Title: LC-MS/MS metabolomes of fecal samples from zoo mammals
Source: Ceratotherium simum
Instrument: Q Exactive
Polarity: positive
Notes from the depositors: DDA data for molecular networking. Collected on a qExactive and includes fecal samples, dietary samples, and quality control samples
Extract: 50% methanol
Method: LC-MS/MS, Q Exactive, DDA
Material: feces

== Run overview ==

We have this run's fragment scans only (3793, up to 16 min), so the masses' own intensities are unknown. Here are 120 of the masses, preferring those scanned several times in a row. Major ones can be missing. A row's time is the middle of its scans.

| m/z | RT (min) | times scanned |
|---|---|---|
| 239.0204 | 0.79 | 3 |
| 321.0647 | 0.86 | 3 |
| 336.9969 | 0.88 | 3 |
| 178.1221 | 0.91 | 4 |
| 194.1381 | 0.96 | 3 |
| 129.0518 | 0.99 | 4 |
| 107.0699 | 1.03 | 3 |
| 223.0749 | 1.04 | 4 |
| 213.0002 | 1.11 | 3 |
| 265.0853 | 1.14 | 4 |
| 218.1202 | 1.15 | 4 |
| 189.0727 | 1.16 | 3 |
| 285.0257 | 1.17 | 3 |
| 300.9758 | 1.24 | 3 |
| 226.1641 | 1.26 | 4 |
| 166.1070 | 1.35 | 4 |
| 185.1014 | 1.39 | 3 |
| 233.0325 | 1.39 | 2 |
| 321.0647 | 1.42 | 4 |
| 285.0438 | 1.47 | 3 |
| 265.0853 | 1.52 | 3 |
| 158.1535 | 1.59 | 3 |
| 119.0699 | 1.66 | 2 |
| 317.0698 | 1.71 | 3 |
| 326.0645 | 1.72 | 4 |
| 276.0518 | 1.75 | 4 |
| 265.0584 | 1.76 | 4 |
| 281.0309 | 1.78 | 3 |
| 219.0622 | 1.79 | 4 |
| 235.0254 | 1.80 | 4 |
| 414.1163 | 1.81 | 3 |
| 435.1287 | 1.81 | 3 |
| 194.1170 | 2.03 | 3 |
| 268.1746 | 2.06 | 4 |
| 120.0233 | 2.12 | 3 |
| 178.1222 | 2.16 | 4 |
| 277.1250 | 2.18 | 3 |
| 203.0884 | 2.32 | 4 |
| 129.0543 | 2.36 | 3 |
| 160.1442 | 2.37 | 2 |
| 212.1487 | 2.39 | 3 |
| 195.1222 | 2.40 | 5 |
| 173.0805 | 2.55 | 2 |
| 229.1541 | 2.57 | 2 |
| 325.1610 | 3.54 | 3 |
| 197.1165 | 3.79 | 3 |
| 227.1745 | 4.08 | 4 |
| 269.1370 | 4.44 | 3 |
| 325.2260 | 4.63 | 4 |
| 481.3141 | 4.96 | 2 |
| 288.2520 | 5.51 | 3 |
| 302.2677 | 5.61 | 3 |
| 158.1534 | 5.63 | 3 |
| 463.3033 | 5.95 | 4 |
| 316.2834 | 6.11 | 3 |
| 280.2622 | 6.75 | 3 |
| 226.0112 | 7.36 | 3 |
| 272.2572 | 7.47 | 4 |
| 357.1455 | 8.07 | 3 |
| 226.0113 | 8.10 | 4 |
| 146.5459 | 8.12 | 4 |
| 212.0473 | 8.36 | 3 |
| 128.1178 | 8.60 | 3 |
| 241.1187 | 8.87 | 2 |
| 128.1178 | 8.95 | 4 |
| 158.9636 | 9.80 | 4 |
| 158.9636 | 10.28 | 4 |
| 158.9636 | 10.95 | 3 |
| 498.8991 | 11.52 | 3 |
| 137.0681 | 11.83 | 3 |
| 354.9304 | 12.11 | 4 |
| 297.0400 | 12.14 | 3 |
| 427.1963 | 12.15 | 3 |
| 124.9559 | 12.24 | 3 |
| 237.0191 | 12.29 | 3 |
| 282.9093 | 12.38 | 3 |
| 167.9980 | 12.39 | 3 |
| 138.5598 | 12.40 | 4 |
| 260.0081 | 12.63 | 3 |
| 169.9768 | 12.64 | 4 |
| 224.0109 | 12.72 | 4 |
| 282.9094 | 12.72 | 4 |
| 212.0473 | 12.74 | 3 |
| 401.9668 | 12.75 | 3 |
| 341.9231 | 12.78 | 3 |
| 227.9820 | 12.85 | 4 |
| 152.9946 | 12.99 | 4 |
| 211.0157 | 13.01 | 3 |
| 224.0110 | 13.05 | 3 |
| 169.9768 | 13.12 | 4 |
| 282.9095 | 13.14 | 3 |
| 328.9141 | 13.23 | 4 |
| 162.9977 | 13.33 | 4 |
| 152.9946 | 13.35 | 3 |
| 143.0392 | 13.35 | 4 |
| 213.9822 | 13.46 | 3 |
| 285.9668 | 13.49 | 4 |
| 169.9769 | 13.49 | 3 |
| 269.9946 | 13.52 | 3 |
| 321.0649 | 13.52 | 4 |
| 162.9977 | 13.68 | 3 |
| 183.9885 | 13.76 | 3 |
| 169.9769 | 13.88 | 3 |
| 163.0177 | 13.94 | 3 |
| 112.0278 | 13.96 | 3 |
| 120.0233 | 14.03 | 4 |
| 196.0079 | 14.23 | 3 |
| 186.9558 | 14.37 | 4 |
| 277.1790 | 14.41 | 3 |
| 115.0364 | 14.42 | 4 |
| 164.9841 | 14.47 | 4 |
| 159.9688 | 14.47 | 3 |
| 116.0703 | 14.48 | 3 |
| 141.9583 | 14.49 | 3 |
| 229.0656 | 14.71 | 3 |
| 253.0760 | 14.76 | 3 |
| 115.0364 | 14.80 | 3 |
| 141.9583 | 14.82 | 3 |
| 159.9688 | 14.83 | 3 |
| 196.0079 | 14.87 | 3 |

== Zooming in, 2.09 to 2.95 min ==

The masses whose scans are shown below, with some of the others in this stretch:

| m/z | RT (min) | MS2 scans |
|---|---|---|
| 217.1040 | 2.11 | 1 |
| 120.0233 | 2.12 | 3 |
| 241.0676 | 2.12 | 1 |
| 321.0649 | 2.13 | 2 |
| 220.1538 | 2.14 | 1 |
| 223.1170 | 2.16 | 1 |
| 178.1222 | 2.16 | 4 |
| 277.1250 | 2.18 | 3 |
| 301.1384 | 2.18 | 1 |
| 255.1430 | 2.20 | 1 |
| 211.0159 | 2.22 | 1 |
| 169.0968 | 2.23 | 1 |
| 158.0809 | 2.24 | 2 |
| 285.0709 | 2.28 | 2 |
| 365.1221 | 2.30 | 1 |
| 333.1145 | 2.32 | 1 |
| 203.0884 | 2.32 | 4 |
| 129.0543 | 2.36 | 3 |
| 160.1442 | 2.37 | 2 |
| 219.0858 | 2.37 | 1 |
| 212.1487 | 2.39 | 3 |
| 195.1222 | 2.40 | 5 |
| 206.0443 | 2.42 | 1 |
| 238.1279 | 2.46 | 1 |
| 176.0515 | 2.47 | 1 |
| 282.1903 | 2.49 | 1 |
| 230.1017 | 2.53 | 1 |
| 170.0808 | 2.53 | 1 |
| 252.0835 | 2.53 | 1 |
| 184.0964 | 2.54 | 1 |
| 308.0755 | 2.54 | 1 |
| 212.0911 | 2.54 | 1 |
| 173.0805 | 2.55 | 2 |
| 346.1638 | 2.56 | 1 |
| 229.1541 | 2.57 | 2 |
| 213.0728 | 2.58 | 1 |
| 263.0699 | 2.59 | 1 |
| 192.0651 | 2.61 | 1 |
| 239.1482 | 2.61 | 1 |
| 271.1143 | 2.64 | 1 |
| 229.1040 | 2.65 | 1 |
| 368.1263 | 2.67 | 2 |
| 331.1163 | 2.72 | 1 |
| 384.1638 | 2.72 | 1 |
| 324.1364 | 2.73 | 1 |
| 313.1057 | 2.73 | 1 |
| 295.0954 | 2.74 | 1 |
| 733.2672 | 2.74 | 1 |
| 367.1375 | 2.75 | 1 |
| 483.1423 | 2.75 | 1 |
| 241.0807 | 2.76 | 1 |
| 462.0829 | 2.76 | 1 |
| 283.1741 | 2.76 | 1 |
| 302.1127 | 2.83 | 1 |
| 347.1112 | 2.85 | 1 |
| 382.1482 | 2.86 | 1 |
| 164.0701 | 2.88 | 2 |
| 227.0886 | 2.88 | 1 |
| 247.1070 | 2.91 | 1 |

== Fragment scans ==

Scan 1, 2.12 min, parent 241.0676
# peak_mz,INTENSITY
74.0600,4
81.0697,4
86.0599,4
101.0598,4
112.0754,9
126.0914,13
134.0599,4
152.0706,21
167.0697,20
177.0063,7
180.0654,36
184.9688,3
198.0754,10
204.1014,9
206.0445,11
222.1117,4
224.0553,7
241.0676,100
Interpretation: Small ions: 101.0598 C5H9O2+, 86.0599 C4H8NO+, 81.0697 C6H9+.

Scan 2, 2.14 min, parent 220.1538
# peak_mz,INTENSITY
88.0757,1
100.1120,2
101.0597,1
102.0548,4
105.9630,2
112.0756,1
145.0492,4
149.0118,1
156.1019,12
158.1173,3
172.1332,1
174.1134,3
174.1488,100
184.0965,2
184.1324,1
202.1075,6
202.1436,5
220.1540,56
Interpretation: Ion C10H22NO4+, likely [M+H]+ of C10H21NO4; structure open. Class: Carboxylic acids and derivatives.
Assigned peaks:
220.1540 C10H22NO4+ precursor
202.1436 C10H20NO3+ (loss of H2O)
174.1488 C9H20NO2+ (loss of CH2O2)
156.1019 C8H14NO2+

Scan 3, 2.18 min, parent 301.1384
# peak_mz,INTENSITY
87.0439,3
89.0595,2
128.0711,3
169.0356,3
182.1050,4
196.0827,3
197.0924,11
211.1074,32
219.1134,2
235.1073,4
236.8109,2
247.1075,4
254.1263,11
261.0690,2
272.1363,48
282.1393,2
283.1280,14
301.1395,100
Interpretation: Ion C13H21N2O6+, likely [M+H]+ of C13H20N2O6; structure open.
Assigned peaks:
301.1395 C13H21N2O6+ precursor
283.1280 C13H19N2O5+ (loss of H2O)
272.1363 C12H20N2O5+•
254.1263 C12H18N2O4+•
247.1075 C13H15N2O3+ (loss of 3 H2O)
235.1073 C12H15N2O3+
219.1134 C12H15N2O2+
211.1074 C10H15N2O3+ (loss of C3H6O3)
197.0924 C9H13N2O3+
128.0711 C6H10NO2+
89.0595 C4H9O2+
87.0439 C4H7O2+

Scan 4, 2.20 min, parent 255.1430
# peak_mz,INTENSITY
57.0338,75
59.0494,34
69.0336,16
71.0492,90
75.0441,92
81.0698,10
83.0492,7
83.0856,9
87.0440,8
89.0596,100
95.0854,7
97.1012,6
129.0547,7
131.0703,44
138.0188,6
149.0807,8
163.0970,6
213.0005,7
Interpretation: Ion C10H23O7+, likely [M+H]+ of C10H22O7; structure open.
Assigned peaks:
163.0970 C7H15O4+ (loss of C3H8O3)
149.0807 C6H13O4+
131.0703 C6H11O3+
129.0547 C6H9O3+
97.1012 C7H13+
95.0854 C7H11+
89.0596 C4H9O2+
87.0440 C4H7O2+
83.0856 C6H11+
83.0492 C5H7O+
81.0698 C6H9+
75.0441 C3H7O2+
71.0492 C4H7O+
69.0336 C4H5O+
59.0494 C3H7O+
57.0338 C3H5O+
Structure candidates for C10H22O7 [M+H]+, most likely first:
COCC(O)COCC(O)COCC(O)CO 33%
COC(COC(CO)CO)COC(CO)CO 3%
something else 64%

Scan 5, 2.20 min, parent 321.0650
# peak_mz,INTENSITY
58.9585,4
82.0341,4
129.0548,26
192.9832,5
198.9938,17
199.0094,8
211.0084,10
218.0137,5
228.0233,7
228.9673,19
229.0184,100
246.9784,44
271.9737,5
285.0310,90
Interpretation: Probably not a sample metabolite as such: iron adduct ion, FeC15H18N2ONa+. This scan alone may not settle the call.

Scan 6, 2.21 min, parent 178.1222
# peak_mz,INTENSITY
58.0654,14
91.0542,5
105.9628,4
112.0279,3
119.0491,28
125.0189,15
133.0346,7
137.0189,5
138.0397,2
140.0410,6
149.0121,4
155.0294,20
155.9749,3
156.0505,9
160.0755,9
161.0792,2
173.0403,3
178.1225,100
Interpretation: Best ion formula, uncertain: C11H16NO+.

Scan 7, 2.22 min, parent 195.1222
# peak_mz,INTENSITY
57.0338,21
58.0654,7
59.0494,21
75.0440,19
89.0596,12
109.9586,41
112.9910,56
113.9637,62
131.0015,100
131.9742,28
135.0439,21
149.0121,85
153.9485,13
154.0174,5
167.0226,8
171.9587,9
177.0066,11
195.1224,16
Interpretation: Best ion formula, uncertain: C8H19O5+. Much of the strong signal is not assigned to this ion.

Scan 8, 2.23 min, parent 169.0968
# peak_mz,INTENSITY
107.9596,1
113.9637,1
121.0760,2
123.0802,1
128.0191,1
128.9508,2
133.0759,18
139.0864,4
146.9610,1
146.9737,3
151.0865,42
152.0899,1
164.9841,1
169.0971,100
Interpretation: Ion C8H13N2O2+, likely [M+H]+ of C8H12N2O2; structure open.
Assigned peaks:
169.0971 C8H13N2O2+ precursor
151.0865 C8H11N2O+ (loss of H2O)
139.0864 C7H11N2O+ (loss of CH2O)
133.0759 C8H9N2+ (loss of 2 H2O)
121.0760 C7H9N2+ (loss of CH4O2)
Structure candidates for C8H12N2O2 [M+H]+, most likely first:
2-[5-(2-hydroxyethyl)pyrazin-2-yl]ethanol, OCCc1cnc(CCO)cn1 34%
2-[3-(2-hydroxyethyl)pyrazin-2-yl]ethanol, OCCc1nccnc1CCO 25%
something else 41%

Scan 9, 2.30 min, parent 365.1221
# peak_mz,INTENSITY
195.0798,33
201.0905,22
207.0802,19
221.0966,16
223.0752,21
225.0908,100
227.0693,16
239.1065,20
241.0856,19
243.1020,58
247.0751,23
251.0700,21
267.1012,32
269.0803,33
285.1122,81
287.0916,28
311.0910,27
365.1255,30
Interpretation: Best ion formula, uncertain: C18H21O8+.
Assigned peaks:
365.1255 C18H21O8+ precursor
311.0910 C18H15O5+ (loss of 3 H2O)
287.0916 C16H15O5+ (loss of C2H6O3)
285.1122 C17H17O4+ (loss of CH4O4)
269.0803 C16H13O4+
267.1012 C17H15O3+
251.0700 C16H11O3+
247.0751 C17H11O2+
243.1020 C15H15O3+
241.0856 C15H13O3+
239.1065 C16H15O2+
227.0693 C14H11O3+
225.0908 C15H13O2+
223.0752 C15H11O2+
221.0966 C16H13O+
207.0802 C15H11O+
201.0905 C13H13O2+
195.0798 C14H11O+

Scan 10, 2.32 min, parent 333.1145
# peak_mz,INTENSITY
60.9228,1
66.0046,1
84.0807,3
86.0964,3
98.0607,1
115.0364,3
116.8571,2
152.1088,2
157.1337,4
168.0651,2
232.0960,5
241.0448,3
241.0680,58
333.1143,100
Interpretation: Small ions: 84.0807 C5H10N+.

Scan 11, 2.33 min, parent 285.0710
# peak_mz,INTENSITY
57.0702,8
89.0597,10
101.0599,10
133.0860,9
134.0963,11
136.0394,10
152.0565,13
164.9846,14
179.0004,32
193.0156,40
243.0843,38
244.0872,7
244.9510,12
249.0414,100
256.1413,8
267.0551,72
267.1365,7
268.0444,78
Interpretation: Best ion formula, uncertain: C11H13N2O7+. This scan alone may not settle the call. Much of the strong signal is not assigned to this ion.

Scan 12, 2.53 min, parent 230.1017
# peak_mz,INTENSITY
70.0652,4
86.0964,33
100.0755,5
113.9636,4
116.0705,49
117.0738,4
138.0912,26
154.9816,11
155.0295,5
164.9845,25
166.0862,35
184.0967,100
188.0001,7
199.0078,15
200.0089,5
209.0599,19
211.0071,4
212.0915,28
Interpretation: Ion C10H16NO5+, likely [M+H]+ of C10H15NO5; structure open. Class: Carboxylic acids and derivatives.
Assigned peaks:
212.0915 C10H14NO4+ (loss of H2O)
184.0967 C9H14NO3+ (loss of CH2O2)
166.0862 C9H12NO2+ (loss of CH2O2 + H2O)
138.0912 C8H12NO+ (loss of C2H4O4)
116.0705 C5H10NO2+
100.0755 C5H10NO+
86.0964 C5H12N+

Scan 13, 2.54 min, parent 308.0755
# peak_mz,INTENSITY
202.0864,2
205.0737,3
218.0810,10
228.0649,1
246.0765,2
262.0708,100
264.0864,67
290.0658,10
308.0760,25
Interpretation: Ion C14H14NO7+, likely [M+H]+ of C14H13NO7; structure open.
Assigned peaks:
308.0760 C14H14NO7+ precursor
290.0658 C14H12NO6+ (loss of H2O)
264.0864 C13H14NO5+ (loss of CO2)
262.0708 C13H12NO5+ (loss of CH2O2)
218.0810 C12H12NO3+ (loss of C2H2O4)
Structure candidates for C14H13NO7 [M+H]+, most likely first:
CCC1(O)C(=O)OCc2c1cc1n(c2=O)CC(C(=O)O)=C1O 10%
something else 90%

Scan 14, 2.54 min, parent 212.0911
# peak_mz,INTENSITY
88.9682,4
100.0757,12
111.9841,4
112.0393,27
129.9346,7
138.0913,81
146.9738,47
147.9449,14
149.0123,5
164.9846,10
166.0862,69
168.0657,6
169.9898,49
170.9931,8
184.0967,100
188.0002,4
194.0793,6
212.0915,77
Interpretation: Appears at about the same time as scan 12, and together they fit one molecule, C10H15NO5, as [M+H]+ there and [M+H-H2O]+ here. So this ion is probably C10H14NO4+.
Assigned peaks:
212.0915 C10H14NO4+ precursor
184.0967 C9H14NO3+ (loss of CO)
168.0657 C8H10NO3+ (loss of C2H4O)
166.0862 C9H12NO2+ (loss of CH2O2)
138.0913 C8H12NO+ (loss of C2H2O3)
112.0393 C5H6NO2+
100.0757 C5H10NO+

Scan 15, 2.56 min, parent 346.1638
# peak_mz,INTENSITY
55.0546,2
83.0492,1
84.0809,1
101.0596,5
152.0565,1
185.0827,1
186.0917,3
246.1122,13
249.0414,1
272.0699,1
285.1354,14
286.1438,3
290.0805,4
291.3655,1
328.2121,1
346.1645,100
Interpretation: Formula only (level 4): ion C19H24NO5+; adduct uncertain.
Assigned peaks:
346.1645 C19H24NO5+ precursor
286.1438 C17H20NO3+ (loss of C2H4O2)
285.1354 C17H19NO3+•
246.1122 C14H16NO3+
186.0917 C12H12NO+
101.0596 C5H9O2+
84.0809 C5H10N+
83.0492 C5H7O+
55.0546 C4H7+

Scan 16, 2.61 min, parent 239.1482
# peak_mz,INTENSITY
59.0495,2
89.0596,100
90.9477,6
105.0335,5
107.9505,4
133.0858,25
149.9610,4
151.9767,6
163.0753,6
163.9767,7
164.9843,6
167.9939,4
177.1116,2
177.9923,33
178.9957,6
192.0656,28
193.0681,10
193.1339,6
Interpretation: The ion is C10H23O6+. Class: Organooxygen compounds. May be an in-source fragment.
Assigned peaks:
133.0858 C6H13O3+
105.0335 C7H5O+
89.0596 C4H9O2+

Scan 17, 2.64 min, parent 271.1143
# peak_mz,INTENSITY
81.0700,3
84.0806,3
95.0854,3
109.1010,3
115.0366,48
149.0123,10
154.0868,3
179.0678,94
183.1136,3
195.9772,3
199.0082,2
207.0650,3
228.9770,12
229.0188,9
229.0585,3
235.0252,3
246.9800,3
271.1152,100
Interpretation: Ion C11H20NaO6+, likely [M+Na]+ of C11H20O6; structure open.
Assigned peaks:
271.1152 C11H20NaO6+ precursor
179.0678 C8H12NaO3+ (loss of C3H8O3)
115.0366 C3H8NaO3+

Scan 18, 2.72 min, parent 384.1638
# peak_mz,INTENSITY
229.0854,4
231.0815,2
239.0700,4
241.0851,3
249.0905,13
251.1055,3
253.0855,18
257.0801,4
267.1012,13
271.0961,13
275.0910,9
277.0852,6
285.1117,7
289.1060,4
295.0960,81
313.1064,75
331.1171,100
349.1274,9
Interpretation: Ion C18H26NO8+, likely [M+NH4]+ of C18H22O8; structure open.
Assigned peaks:
349.1274 C18H21O7+ (loss of H2O + NH3)
331.1171 C18H19O6+ (loss of 2 H2O + NH3)
313.1064 C18H17O5+
295.0960 C18H15O4+
285.1117 C17H17O4+
275.0910 C15H15O5+
271.0961 C16H15O4+
267.1012 C17H15O3+
257.0801 C15H13O4+
253.0855 C16H13O3+
249.0905 C17H13O2+
Structure candidates for C18H22O8 [M+NH4]+, most likely first:
3-[2,3,4-tris(2-carboxyethyl)phenyl]propanoic acid, O=C(O)CCc1ccc(CCC(=O)O)c(CCC(=O)O)c1CCC(=O)O 7%
OCc1c(-c2c(CO)c(CO)c(CO)c(CO)c2CO)ccc(O)c1O 4%
something else 89%

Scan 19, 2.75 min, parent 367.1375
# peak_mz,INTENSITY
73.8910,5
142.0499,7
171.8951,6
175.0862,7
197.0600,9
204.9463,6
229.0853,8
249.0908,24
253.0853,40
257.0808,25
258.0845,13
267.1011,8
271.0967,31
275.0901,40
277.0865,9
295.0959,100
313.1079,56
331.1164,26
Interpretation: Appears at about the same time as scan 18, and together they fit one molecule, C18H22O8, as [M+NH4]+ there and [M+H]+ here. The ion is then C18H23O8+.
Assigned peaks:
331.1164 C18H19O6+ (loss of 2 H2O)
313.1079 C18H17O5+ (loss of 3 H2O)
295.0959 C18H15O4+
277.0865 C18H13O3+
271.0967 C16H15O4+
267.1011 C17H15O3+
257.0808 C15H13O4+
253.0853 C16H13O3+
249.0908 C17H13O2+
229.0853 C14H13O3+
197.0600 C13H9O2+
Structure candidates for C18H22O8 [M+H]+, most likely first:
3-[2,3,4-tris(2-carboxyethyl)phenyl]propanoic acid, O=C(O)CCc1ccc(CCC(=O)O)c(CCC(=O)O)c1CCC(=O)O 6%
OCc1c(-c2c(CO)c(CO)c(CO)c(CO)c2CO)ccc(O)c1O 4%
something else 90%

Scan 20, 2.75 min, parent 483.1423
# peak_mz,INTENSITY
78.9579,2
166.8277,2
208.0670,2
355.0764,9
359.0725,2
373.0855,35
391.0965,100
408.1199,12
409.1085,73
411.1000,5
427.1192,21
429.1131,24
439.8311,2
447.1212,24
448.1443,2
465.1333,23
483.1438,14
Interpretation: Losses from the precursor: H2O to 465.1333, 3 H2O to 429.1131.

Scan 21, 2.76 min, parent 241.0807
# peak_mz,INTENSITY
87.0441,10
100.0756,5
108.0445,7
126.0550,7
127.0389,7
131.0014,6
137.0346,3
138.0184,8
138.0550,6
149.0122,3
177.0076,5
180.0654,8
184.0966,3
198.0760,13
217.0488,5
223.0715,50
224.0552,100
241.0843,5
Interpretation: Ion C10H13N2O5+, likely [M+H]+ of C10H12N2O5; structure open.
Assigned peaks:
241.0843 C10H13N2O5+ precursor
224.0552 C10H10NO5+ (loss of NH3)
223.0715 C10H11N2O4+ (loss of H2O)
198.0760 C9H12NO4+ (loss of HNCO)
180.0654 C9H10NO3+ (loss of CH3NO2)
138.0550 C7H8NO2+
138.0184 C6H4NO3+
127.0389 C6H7O3+
126.0550 C6H8NO2+
108.0445 C6H6NO+
100.0756 C5H10NO+
87.0441 C4H7O2+

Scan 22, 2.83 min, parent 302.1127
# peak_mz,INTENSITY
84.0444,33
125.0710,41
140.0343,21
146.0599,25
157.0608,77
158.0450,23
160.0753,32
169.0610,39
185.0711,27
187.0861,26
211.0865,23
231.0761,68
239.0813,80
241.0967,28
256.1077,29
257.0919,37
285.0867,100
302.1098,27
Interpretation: The ion is C15H16N3O4+.
Assigned peaks:
302.1098 C15H16N3O4+ precursor
285.0867 C15H13N2O4+ (loss of NH3)
257.0919 C14H13N2O3+ (loss of CH3NO)
256.1077 C14H14N3O2+ (loss of CH2O2)
241.0967 C14H13N2O2+ (loss of CH3NO2)
239.0813 C14H11N2O2+ (loss of CH5NO2)
231.0761 C12H11N2O3+ (loss of C3H5NO)
211.0865 C13H11N2O+ (loss of C2H5NO3)
187.0861 C11H11N2O+
185.0711 C11H9N2O+
169.0610 C7H9N2O3+
160.0753 C10H10NO+
158.0450 C6H8NO4+
157.0608 C6H9N2O3+
146.0599 C9H8NO+
140.0343 C6H6NO3+
125.0710 C6H9N2O+
84.0444 C4H6NO+

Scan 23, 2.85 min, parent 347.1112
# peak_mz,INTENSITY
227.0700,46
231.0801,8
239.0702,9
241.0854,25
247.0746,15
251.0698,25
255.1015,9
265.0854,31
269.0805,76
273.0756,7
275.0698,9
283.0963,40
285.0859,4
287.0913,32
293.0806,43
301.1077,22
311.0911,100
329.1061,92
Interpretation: Ion C18H19O7+, likely [M+H]+ of C18H18O7; structure open.
Assigned peaks:
311.0911 C18H15O5+ (loss of 2 H2O)
301.1077 C17H17O5+ (loss of CH2O2)
293.0806 C18H13O4+ (loss of 3 H2O)
287.0913 C16H15O5+ (loss of C2H4O2)
283.0963 C17H15O4+ (loss of CH2O2 + H2O)
275.0698 C18H11O3+
273.0756 C15H13O5+ (loss of C3H6O2)
269.0805 C16H13O4+ (loss of C2H6O3)
265.0854 C17H13O3+
255.1015 C16H15O3+ (loss of C2H4O4)
251.0698 C16H11O3+
247.0746 C17H11O2+
241.0854 C15H13O3+
239.0702 C15H11O3+
231.0801 C17H11O+
227.0700 C14H11O3+

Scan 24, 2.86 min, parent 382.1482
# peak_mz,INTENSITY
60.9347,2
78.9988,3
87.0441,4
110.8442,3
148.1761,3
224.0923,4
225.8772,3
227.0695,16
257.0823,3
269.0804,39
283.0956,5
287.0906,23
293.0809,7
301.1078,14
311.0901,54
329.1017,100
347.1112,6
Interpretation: Ion C18H24NO8+, likely [M+NH4]+ of C18H20O8; structure open.
Assigned peaks:
347.1112 C18H19O7+ (loss of H2O + NH3)
329.1017 C18H17O6+ (loss of 2 H2O + NH3)
301.1078 C17H17O5+
293.0809 C18H13O4+
287.0906 C16H15O5+
283.0956 C17H15O4+
269.0804 C16H13O4+
87.0441 C4H7O2+

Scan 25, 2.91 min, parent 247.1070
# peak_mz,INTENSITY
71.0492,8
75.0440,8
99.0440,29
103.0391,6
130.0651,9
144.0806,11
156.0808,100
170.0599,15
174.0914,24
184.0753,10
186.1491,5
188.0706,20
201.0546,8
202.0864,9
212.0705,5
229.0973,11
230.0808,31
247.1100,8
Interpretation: Ion C13H15N2O3+, likely [M+H]+ of C13H14N2O3; structure open.
Assigned peaks:
247.1100 C13H15N2O3+ precursor
230.0808 C13H12NO3+ (loss of NH3)
229.0973 C13H13N2O2+ (loss of H2O)
212.0705 C13H10NO2+ (loss of H2O + NH3)
202.0864 C12H12NO2+ (loss of CH3NO)
201.0546 C12H9O3+ (loss of CH6N2)
188.0706 C11H10NO2+ (loss of C2H5NO)
184.0753 C12H10NO+ (loss of CH5NO2)
174.0914 C11H12NO+ (loss of C2H3NO2)
170.0599 C11H8NO+ (loss of C2H7NO2)
156.0808 C11H10N+ (loss of C2H5NO3)
144.0806 C10H10N+
130.0651 C9H8N+
103.0391 C4H7O3+
99.0440 C5H7O2+
75.0440 C3H7O2+
71.0492 C4H7O+
Structure candidates for C13H14N2O3 [M+H]+, most likely first:
O=C(O)C1Cc2c([nH]c3ccccc23)C(CO)N1 43%
2-amino-5-(1H-indol-3-yl)-4-oxopentanoic acid, NC(CC(=O)Cc1c[nH]c2ccccc12)C(=O)O 4%
something else 53%

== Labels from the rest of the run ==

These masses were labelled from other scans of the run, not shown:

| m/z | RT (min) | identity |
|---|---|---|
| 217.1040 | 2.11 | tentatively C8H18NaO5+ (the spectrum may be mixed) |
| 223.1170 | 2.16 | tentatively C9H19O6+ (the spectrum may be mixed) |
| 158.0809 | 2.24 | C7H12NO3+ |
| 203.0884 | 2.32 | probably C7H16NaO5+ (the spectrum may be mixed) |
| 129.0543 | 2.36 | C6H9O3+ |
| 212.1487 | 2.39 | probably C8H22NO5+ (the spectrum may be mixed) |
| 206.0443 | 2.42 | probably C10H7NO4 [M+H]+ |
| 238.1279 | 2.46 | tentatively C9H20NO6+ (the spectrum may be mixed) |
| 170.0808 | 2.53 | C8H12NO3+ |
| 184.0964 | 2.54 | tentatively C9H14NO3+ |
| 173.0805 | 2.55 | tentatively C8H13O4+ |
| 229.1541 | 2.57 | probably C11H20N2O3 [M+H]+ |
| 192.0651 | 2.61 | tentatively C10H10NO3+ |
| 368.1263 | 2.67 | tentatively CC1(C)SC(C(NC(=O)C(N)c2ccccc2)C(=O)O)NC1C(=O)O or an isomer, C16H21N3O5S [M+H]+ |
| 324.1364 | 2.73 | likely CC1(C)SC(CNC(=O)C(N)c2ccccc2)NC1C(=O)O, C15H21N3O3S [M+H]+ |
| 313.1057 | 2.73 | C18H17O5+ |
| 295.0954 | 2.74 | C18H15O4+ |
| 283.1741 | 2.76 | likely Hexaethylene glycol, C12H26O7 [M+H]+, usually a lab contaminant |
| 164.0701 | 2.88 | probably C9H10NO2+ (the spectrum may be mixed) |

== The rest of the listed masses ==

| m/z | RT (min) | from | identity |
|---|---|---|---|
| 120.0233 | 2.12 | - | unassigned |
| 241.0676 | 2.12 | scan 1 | unassigned |
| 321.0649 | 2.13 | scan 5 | probably an iron adduct ion |
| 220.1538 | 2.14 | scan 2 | probably C10H21NO4 [M+H]+ |
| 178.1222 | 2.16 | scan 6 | tentatively C11H16NO+ |
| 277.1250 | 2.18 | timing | probably [M+Na]+ of the molecule that gives 255.1430 (C10H22O7) |
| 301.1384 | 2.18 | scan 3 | probably C13H20N2O6 [M+H]+ |
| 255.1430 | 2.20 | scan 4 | probably C10H22O7 [M+H]+ |
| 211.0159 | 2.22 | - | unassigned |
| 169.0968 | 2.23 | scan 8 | probably C8H12N2O2 [M+H]+ |
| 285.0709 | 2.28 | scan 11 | tentatively C11H13N2O7+ (the spectrum may be mixed) |
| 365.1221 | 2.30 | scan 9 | tentatively C18H21O8+ |
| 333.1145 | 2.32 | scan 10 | unassigned |
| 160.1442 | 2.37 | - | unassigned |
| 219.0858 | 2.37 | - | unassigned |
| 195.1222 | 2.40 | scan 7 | tentatively C8H19O5+ (the spectrum may be mixed), in a PEG-type series, so probably a contaminant |
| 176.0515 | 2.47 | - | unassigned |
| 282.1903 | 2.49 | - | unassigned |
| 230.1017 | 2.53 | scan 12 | probably C10H15NO5 [M+H]+ |
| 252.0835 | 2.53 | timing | probably [M+Na]+ of the molecule that gives 230.1017 (C10H15NO5) |
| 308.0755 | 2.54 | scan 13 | probably C14H13NO7 [M+H]+ |
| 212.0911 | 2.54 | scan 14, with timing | probably [M+H-H2O]+ of the molecule that gives 230.1017 (C10H15NO5) |
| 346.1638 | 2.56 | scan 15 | C19H24NO5+ |
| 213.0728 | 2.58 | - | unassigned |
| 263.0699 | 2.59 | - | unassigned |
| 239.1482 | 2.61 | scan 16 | C10H23O6+, in a PEG-type series, so probably a contaminant |
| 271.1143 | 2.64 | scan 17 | probably C11H20O6 [M+Na]+ |
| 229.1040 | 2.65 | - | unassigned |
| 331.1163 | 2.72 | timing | probably [M+H-2H2O]+ of the molecule that gives 367.1375 (C18H22O8) |
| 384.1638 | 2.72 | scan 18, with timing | probably [M+NH4]+ of the molecule that gives 367.1375 (C18H22O8) |
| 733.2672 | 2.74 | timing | probably [2M+H]+ of the molecule that gives 367.1375 (C18H22O8) |
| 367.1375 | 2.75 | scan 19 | probably C18H22O8 [M+H]+ |
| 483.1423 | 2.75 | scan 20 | unassigned |
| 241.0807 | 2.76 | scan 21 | probably C10H12N2O5 [M+H]+ |
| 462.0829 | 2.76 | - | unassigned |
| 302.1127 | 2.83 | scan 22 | C15H16N3O4+ |
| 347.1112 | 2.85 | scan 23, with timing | probably [M+H-H2O]+ of the molecule that gives 382.1482 (C18H20O8) |
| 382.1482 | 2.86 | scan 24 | probably C18H20O8 [M+NH4]+ |
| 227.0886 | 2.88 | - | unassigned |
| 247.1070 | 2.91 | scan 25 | probably C13H14N2O3 [M+H]+ |

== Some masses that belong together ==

- At 2.20 min, 2 masses probably come from one molecule, C10H22O7: 255.1430 [M+H]+ and 277.1250 [M+Na]+.
- At 2.53 min, 3 masses probably come from one molecule, C10H15NO5: 230.1017 [M+H]+, 252.0835 [M+Na]+ and 212.0911 [M+H-H2O]+.
- At 2.75 min, 4 masses probably come from one molecule, C18H22O8: 367.1375 [M+H]+, 384.1638 [M+NH4]+, 331.1163 [M+H-2H2O]+ and 733.2672 [2M+H]+.
- At 2.86 min, 2 masses probably come from one molecule, C18H20O8: 382.1482 [M+NH4]+ and 347.1112 [M+H-H2O]+.